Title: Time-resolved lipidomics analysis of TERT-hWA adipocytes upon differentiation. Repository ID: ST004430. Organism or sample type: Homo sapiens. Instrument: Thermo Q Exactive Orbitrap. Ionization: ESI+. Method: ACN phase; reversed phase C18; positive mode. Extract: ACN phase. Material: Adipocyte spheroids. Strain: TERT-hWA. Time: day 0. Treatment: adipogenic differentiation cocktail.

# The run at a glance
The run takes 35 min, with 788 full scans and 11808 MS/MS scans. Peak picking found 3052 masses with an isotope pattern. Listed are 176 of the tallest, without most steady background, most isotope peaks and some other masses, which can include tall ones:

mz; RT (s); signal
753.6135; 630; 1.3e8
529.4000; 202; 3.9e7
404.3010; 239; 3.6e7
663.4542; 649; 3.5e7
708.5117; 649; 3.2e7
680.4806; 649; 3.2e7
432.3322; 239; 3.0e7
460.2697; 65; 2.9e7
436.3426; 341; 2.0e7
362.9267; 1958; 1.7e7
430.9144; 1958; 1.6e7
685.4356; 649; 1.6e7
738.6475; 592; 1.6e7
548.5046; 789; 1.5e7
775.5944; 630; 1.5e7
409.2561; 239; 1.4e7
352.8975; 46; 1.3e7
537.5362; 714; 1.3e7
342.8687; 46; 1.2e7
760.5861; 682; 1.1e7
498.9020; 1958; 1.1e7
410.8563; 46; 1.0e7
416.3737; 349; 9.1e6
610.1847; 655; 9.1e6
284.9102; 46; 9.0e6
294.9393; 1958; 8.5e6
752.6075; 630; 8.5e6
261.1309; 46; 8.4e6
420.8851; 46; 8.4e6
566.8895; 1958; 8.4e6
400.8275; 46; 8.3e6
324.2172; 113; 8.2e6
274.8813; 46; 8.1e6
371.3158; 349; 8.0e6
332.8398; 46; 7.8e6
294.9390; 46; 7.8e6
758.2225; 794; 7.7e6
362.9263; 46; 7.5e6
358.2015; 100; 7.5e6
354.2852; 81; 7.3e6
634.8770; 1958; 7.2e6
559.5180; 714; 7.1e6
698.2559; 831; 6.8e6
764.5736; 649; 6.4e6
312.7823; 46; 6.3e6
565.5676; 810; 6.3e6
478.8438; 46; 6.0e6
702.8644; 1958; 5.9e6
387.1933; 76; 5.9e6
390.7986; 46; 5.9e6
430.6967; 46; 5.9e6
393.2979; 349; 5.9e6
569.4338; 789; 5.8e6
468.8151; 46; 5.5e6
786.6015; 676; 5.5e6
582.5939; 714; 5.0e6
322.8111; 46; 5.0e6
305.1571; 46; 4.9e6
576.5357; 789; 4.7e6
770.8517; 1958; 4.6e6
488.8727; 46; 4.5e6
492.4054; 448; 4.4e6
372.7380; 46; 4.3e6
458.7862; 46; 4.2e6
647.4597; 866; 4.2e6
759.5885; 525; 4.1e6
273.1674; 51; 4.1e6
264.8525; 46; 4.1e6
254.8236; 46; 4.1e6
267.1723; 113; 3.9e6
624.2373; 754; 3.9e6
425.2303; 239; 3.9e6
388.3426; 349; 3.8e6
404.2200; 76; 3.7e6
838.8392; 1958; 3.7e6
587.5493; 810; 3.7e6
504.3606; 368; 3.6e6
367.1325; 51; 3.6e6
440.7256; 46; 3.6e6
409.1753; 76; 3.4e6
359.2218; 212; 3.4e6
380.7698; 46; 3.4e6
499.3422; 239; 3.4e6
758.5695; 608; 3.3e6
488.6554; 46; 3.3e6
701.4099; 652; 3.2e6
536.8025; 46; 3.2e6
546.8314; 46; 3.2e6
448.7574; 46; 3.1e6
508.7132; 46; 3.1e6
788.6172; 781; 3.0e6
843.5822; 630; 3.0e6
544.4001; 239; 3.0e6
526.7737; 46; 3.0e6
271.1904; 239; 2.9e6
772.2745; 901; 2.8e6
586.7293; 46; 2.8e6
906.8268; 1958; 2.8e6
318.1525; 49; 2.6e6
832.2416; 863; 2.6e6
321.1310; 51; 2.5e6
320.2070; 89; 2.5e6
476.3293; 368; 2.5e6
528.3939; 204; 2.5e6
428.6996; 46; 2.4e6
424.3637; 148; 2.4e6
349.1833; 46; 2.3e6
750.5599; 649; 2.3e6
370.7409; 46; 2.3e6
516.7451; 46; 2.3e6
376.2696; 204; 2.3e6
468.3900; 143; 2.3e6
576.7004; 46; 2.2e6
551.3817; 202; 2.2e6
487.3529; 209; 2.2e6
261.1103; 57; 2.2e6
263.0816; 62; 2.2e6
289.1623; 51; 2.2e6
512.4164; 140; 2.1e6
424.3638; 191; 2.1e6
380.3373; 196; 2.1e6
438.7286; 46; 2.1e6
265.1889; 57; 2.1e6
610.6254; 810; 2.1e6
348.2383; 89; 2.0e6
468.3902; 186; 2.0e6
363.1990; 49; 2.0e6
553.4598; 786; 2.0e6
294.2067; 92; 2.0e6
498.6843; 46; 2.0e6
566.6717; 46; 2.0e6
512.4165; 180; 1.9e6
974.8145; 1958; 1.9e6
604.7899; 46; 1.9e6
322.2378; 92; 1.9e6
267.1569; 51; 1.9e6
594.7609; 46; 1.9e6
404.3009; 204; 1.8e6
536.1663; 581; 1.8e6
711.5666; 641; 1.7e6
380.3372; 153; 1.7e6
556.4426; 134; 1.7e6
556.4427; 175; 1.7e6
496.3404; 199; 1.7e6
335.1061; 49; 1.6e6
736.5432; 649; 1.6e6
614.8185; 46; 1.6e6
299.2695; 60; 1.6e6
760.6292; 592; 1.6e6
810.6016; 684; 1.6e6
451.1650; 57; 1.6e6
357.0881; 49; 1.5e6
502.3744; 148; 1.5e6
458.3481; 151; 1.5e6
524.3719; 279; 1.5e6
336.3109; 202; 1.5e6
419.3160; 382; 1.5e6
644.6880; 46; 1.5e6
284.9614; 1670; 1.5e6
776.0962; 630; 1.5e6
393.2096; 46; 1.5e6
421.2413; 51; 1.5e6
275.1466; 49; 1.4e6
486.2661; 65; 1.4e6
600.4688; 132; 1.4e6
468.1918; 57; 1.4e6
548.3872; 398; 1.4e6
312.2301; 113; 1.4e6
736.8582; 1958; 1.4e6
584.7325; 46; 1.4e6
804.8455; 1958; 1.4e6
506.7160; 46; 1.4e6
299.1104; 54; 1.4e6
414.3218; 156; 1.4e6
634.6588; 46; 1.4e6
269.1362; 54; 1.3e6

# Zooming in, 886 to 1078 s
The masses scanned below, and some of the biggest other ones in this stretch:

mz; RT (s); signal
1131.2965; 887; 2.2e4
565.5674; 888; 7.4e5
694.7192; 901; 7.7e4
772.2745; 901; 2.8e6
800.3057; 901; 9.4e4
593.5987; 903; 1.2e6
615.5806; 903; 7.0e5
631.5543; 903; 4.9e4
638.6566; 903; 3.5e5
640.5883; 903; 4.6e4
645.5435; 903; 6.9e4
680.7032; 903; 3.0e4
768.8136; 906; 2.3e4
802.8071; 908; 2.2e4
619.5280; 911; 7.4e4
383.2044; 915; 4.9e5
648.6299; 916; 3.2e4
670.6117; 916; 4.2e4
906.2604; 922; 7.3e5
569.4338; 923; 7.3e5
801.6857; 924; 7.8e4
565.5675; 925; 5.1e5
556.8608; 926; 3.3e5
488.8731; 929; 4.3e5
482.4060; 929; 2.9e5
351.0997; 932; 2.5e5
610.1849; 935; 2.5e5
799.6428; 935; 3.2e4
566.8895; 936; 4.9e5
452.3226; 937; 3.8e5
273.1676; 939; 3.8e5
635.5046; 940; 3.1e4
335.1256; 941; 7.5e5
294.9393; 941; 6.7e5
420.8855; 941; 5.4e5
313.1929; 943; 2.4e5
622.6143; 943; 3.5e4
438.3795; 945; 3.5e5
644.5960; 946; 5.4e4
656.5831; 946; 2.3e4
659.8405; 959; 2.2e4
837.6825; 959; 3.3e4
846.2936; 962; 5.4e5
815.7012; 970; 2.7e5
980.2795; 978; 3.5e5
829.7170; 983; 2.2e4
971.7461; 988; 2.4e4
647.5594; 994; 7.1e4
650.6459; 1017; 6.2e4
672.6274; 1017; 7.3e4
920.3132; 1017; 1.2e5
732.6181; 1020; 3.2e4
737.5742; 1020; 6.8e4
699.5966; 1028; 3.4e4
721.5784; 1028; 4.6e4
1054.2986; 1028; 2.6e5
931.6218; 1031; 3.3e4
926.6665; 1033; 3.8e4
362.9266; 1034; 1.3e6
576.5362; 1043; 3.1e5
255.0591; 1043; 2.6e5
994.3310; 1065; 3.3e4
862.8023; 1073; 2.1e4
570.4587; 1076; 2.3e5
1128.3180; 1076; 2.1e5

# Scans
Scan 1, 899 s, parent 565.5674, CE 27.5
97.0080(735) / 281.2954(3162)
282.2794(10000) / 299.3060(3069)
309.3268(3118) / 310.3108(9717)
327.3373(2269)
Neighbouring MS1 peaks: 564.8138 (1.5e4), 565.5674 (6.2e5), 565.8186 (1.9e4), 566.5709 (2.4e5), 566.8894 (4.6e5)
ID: Ion formula C36H73N2O2+; adduct and structure open. Estimated probability 1.00. Class: Fatty Acyls.

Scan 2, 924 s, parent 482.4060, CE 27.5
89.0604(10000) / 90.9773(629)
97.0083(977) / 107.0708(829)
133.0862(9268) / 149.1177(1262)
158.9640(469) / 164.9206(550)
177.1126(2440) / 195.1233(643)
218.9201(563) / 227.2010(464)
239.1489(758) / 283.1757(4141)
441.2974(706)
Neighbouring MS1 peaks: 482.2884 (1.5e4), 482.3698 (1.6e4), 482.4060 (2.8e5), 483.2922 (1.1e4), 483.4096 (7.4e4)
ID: Ion C25H56NO7+, likely [M+NH4]+ of C25H52O7; structure open. Estimated probability 0.89. Class: Organooxygen compounds.
Chance of each structure for C25H52O7 [M+NH4]+:
  0.27 CCCCCCCCCCCCCOCCOCCOCCOCCOCCOCCO
  0.08 CCCCCCCCCCCC(C)OCCOCCOCCOCCOCCOCCO (in silico)
  0.65 something else

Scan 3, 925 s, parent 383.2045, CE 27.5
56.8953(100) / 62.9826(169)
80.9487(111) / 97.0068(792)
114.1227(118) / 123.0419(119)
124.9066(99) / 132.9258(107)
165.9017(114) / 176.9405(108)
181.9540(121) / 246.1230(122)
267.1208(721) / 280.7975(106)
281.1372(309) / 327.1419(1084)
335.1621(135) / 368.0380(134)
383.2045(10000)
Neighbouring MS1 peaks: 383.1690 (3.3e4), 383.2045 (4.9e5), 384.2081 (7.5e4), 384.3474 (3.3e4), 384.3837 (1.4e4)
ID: Mass differences fit C4H8 to 327.1419. [M+Na]+ of C18H32O7, probably Tributyl citrate, CCCCOC(=O)CC(O)(CC(=O)OCCCC)C(=O)OCCCC. Estimated probability 0.79. Class: Carboxylic acids and derivatives. This scan alone may not settle the call.
Chance of each structure for C18H32O7 [M+Na]+:
  0.79 Tributyl citrate, CCCCOC(=O)CC(O)(CC(=O)OCCCC)C(=O)OCCCC
  0.06 tris(2-methylpropyl) 2-hydroxypropane-1,2,3-tricarboxylate, CC(C)COC(=O)CC(O)(CC(=O)OCC(C)C)C(=O)OCC(C)C
  0.15 something else

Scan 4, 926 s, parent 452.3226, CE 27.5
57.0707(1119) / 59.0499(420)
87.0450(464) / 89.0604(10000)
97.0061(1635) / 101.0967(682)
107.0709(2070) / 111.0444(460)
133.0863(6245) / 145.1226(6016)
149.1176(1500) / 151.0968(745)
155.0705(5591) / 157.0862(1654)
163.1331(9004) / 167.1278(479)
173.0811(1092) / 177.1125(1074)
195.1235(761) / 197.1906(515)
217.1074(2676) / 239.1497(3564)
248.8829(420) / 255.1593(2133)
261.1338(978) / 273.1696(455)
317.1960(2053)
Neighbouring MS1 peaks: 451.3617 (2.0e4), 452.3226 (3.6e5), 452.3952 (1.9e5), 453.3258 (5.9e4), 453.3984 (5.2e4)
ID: [M+NH4]+ of C22H42O8, probably Bis[2-(2-butoxyethoxy)ethyl] hexandioate, CCCCOCCOCCOC(=O)CCCCC(=O)OCCOCCOCCCC. Estimated probability 0.71.
Chance of each structure for C22H42O8 [M+NH4]+:
  0.71 Bis[2-(2-butoxyethoxy)ethyl] hexandioate, CCCCOCCOCCOC(=O)CCCCC(=O)OCCOCCOCCCC
  0.29 something else

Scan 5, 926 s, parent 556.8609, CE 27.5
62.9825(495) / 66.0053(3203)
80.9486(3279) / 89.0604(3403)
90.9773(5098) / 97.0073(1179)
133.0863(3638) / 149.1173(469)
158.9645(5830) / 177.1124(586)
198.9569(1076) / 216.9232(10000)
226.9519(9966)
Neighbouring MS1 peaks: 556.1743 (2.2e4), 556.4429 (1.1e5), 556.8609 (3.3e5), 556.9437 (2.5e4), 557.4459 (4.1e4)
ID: Reads as inorganic or metal-containing ion. Estimated probability 0.80.

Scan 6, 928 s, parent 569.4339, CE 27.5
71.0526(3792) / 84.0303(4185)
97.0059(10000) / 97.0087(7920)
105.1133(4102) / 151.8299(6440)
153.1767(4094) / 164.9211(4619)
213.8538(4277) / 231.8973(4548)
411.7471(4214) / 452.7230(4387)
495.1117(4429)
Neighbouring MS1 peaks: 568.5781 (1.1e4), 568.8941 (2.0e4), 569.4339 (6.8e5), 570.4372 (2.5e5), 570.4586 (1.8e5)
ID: Ion formula C35H62KO3+; adduct and structure open. This ion alone may not settle the call. Much of the strong signal is not assigned to this ion.

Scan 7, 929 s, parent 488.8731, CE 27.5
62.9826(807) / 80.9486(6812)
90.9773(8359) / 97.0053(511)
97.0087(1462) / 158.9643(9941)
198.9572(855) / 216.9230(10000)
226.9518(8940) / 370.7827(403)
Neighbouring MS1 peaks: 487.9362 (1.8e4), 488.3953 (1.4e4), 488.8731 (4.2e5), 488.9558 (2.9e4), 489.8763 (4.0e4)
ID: Reads as inorganic or metal-containing ion. Estimated probability 0.80.

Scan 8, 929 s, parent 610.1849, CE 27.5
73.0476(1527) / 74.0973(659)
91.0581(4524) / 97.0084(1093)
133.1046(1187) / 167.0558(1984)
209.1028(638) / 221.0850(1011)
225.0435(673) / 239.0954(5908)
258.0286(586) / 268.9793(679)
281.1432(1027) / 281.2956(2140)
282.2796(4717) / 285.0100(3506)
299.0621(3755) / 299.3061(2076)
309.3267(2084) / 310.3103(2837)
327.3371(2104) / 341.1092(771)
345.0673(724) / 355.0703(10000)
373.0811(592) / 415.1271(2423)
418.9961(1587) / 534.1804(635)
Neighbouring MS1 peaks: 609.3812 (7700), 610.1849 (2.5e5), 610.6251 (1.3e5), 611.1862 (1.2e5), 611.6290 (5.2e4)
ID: Reads as siloxane background ion. This scan alone may not settle the call. Estimated probability 0.93.

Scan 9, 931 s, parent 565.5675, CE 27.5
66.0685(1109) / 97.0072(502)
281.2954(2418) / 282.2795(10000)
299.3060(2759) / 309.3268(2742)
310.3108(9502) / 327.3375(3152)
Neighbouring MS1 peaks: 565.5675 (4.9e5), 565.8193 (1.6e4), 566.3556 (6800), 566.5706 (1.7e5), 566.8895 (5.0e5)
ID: Likely N-[2-(hexadecanoylamino)ethyl]octadecanamide, CCCCCCCCCCCCCCCCCC(=O)NCCNC(=O)CCCCCCCCCCCCCCC or a close isomer (C36H72N2O2, [M+H]+). Estimated probability 0.72. Class: Fatty Acyls.

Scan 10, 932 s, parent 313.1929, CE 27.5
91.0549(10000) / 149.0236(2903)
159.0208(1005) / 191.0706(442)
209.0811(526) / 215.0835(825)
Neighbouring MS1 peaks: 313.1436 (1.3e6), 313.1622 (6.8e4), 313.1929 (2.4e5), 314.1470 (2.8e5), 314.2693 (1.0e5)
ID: Fragments with one fitting formula: 91.0549 C7H7+. Often a marker: 91.0549 (benzyl or tropylium); isomers are possible. Formula candidates: C17H30O3P+, score 0.34. The spectrum may be mixed.

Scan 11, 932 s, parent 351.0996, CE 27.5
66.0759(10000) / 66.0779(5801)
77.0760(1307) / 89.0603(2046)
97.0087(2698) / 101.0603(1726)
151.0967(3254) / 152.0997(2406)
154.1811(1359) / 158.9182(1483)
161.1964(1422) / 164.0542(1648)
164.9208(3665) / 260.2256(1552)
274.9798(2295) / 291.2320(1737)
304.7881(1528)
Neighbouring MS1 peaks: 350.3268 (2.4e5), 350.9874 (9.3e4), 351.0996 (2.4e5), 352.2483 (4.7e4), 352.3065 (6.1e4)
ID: Ion formula C19H20KO4+; adduct and structure open. This ion alone may not settle the call. Much of the strong signal is not assigned to this ion.

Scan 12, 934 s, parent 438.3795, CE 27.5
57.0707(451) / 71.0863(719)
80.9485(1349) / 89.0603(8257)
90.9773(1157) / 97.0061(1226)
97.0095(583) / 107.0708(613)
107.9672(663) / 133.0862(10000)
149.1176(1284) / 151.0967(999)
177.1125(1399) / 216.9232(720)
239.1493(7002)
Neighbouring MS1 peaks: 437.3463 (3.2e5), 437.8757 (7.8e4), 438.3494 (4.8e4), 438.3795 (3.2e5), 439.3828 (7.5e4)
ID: Ion C23H52NO6+, likely [M+NH4]+ of C23H48O6; structure open. Estimated probability 0.87. Class: Organooxygen compounds.
Chance of each structure for C23H48O6 [M+NH4]+:
  0.13 2-[2-[2-[2-(2-tridecoxyethoxy)ethoxy]ethoxy]ethoxy]ethanol, CCCCCCCCCCCCCOCCOCCOCCOCCOCCO
  0.08 CCCCCCCCCCCC(C)OCCOCCOCCOCCOCCO (in silico)
  0.03 CCCCCCCC(CCCCC)OCCOCCOCCOCCOCCO
  0.76 something else

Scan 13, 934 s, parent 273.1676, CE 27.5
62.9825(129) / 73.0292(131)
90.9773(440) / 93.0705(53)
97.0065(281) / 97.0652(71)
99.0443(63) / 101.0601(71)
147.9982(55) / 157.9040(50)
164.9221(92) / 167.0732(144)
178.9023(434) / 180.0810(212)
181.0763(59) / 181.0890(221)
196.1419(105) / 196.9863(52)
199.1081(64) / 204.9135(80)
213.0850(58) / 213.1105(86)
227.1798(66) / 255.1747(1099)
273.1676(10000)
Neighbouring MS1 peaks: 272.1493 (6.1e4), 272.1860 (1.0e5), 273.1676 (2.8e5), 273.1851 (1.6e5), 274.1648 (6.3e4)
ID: Ion formula C12H26NaO5+; adduct and structure open. This ion alone may not settle the call. The spectrum may be mixed.

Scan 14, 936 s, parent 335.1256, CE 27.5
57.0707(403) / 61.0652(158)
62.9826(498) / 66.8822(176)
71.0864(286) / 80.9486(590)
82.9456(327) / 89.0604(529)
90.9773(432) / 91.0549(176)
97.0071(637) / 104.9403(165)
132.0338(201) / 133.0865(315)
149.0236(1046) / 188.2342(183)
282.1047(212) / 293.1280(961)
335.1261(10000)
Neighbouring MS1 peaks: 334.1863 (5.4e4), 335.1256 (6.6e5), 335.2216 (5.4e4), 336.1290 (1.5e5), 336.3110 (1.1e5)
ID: Ion formula C19H20NaO4+; adduct and structure open. This ion alone may not settle the call.

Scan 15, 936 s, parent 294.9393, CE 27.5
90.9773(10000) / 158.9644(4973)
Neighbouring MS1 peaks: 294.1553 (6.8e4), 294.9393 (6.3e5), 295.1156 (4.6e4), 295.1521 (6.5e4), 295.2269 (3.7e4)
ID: Reads as salt cluster ion. Estimated probability 0.80.

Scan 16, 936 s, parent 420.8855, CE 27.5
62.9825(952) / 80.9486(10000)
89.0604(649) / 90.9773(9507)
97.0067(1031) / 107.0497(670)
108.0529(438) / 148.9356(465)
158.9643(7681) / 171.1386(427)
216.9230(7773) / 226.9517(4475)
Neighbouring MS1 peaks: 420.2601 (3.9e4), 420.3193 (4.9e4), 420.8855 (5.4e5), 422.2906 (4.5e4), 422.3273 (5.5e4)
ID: Reads as inorganic or metal-containing ion. Estimated probability 0.80.

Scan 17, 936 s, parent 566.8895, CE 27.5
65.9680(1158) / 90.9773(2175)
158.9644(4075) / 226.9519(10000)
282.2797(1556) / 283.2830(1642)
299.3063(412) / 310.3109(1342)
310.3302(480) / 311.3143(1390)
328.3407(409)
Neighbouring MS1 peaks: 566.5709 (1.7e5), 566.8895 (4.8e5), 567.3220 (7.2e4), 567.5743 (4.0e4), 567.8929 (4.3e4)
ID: Reads as salt cluster ion. Estimated probability 0.82.

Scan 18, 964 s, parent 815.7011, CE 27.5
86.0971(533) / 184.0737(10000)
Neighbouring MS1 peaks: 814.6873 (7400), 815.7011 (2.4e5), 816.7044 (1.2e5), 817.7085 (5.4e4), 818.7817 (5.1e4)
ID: Fragments are those of a sphingomyelin. Mass fits SM 42:1;O2, C47H95N2O6P, as [M+H]+.

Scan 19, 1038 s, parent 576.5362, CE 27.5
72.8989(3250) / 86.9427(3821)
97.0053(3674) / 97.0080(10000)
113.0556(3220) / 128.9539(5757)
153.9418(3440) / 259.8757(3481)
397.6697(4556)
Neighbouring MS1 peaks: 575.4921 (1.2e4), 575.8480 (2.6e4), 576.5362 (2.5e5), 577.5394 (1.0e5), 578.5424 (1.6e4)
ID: Reads as inorganic or metal-containing ion. Estimated probability 0.65.

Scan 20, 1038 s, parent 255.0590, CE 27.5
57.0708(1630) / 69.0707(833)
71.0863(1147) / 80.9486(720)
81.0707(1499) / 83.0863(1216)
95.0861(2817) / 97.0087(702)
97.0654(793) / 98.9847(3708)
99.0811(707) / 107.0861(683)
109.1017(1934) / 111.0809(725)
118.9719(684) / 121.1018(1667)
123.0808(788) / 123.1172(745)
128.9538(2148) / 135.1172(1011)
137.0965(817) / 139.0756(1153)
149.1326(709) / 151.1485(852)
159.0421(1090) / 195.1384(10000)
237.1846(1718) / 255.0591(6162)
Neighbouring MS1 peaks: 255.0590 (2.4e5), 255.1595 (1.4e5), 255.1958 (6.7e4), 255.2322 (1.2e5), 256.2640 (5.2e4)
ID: No confident match or formula. The spectrum may be mixed.

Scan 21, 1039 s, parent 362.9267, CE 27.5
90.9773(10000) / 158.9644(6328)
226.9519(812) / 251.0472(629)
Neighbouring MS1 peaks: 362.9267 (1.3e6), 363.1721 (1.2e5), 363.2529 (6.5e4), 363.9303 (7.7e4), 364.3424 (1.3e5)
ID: Reads as salt cluster ion. Estimated probability 0.94.

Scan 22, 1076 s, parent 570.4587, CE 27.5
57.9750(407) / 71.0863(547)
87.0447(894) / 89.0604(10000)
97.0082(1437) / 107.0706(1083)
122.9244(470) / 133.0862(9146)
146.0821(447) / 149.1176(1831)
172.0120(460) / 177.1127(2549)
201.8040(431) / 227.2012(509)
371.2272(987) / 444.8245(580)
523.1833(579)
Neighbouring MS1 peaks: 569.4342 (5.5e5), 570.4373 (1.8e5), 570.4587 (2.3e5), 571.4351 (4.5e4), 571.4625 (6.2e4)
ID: Ion C29H64NO9+, likely [M+NH4]+ of C29H60O9; structure open. Estimated probability 0.92.
Chance of each structure for C29H60O9 [M+NH4]+:
  0.26 CCCCCCCCCCCC(C)OCCOCCOCCOCCOCCOCCOCCOCCO
  0.14 CCCCCCCCCCCCCOCCOCCOCCOCCOCCOCCOCCOCCO
  0.04 CCCCCCCCCCC(CC)OCCOCCOCCOCCOCCOCCOCCOCCO (in silico)
  0.03 CCCCCCC(CCCCCC)OCCOCCOCCOCCOCCOCCOCCOCCO (in silico)
  0.53 something else

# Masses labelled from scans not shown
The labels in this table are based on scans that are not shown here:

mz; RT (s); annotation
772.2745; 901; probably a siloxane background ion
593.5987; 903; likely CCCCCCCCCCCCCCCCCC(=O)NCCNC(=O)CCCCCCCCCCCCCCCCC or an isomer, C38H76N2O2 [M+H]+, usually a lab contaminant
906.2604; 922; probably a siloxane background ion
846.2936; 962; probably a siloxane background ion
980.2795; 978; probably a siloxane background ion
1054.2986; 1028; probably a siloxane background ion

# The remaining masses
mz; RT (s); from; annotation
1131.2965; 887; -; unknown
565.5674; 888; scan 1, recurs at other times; C36H73N2O2+ (perhaps background, or a peak's tail)
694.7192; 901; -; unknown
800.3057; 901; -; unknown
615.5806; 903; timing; probably [M+Na]+ of the molecule that gives 593.5987 (C38H76N2O2), usually a lab contaminant
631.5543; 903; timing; probably [M+K]+ of the molecule that gives 593.5987 (C38H76N2O2), usually a lab contaminant
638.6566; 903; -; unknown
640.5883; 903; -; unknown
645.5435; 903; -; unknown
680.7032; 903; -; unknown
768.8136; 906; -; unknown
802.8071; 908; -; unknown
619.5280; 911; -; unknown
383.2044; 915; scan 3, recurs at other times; likely Tributyl citrate, C18H32O7 [M+Na]+, usually a lab contaminant (perhaps background, or a peak's tail)
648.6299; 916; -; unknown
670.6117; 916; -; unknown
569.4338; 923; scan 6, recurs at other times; probably C35H62KO3+ (the spectrum may be mixed) (perhaps background, or a peak's tail)
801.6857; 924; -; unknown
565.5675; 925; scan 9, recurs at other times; likely N-[2-(hexadecanoylamino)ethyl]octadecanamide or an isomer, C36H72N2O2 [M+H]+, usually a lab contaminant (perhaps background, or a peak's tail)
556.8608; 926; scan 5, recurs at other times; probably an inorganic or metal-containing ion (perhaps background, or a peak's tail)
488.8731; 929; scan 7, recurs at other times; probably an inorganic or metal-containing ion (perhaps background, or a peak's tail)
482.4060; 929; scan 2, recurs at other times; probably C25H52O7 [M+NH4]+ (perhaps background, or a peak's tail)
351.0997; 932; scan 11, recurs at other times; probably C19H20KO4+ (the spectrum may be mixed) (perhaps background, or a peak's tail)
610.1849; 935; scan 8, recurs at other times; probably a siloxane background ion (perhaps background, or a peak's tail)
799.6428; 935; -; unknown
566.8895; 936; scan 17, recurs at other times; probably a salt cluster ion (perhaps background, or a peak's tail)
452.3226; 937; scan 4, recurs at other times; likely Bis[2-(2-butoxyethoxy)ethyl] hexandioate, C22H42O8 [M+NH4]+, usually a lab contaminant (perhaps background, or a peak's tail)
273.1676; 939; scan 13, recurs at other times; probably C12H26NaO5+ (the spectrum may be mixed) (perhaps background, or a peak's tail)
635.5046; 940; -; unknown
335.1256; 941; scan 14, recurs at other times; probably C19H20NaO4+ (perhaps background, or a peak's tail)
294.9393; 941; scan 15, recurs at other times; probably a salt cluster ion (perhaps background, or a peak's tail)
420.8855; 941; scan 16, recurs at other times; probably an inorganic or metal-containing ion (perhaps background, or a peak's tail)
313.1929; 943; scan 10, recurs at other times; unknown (perhaps background, or a peak's tail)
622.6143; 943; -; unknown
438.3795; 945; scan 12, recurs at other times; probably C23H48O6 [M+NH4]+ (perhaps background, or a peak's tail)
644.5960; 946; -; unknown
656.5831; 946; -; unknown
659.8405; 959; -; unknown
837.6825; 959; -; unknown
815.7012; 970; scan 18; SM 42:1;O2, C47H95N2O6P [M+H]+
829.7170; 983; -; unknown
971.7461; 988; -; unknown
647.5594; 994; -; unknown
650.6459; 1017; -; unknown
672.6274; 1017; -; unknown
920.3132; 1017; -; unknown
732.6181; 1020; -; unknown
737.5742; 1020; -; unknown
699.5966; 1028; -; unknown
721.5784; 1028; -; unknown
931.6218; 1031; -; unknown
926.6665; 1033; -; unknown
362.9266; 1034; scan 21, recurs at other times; probably a salt cluster ion (perhaps background, or a peak's tail)
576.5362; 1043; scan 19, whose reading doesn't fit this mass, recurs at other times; unknown (perhaps background, or a peak's tail)
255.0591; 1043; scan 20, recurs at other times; unknown (perhaps background, or a peak's tail)
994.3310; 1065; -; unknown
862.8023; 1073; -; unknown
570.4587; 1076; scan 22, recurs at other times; probably C29H60O9 [M+NH4]+ (perhaps background, or a peak's tail)
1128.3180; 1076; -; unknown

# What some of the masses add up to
- At 903 s, 3 masses probably come from one molecule, likely CCCCCCCCCCCCCCCCCC(=O)NCCNC(=O)CCCCCCCCCCCCCCCCC or an isomer (C38H76N2O2), usually a lab contaminant: 593.5987 [M+H]+, 615.5806 [M+Na]+ and 631.5543 [M+K]+.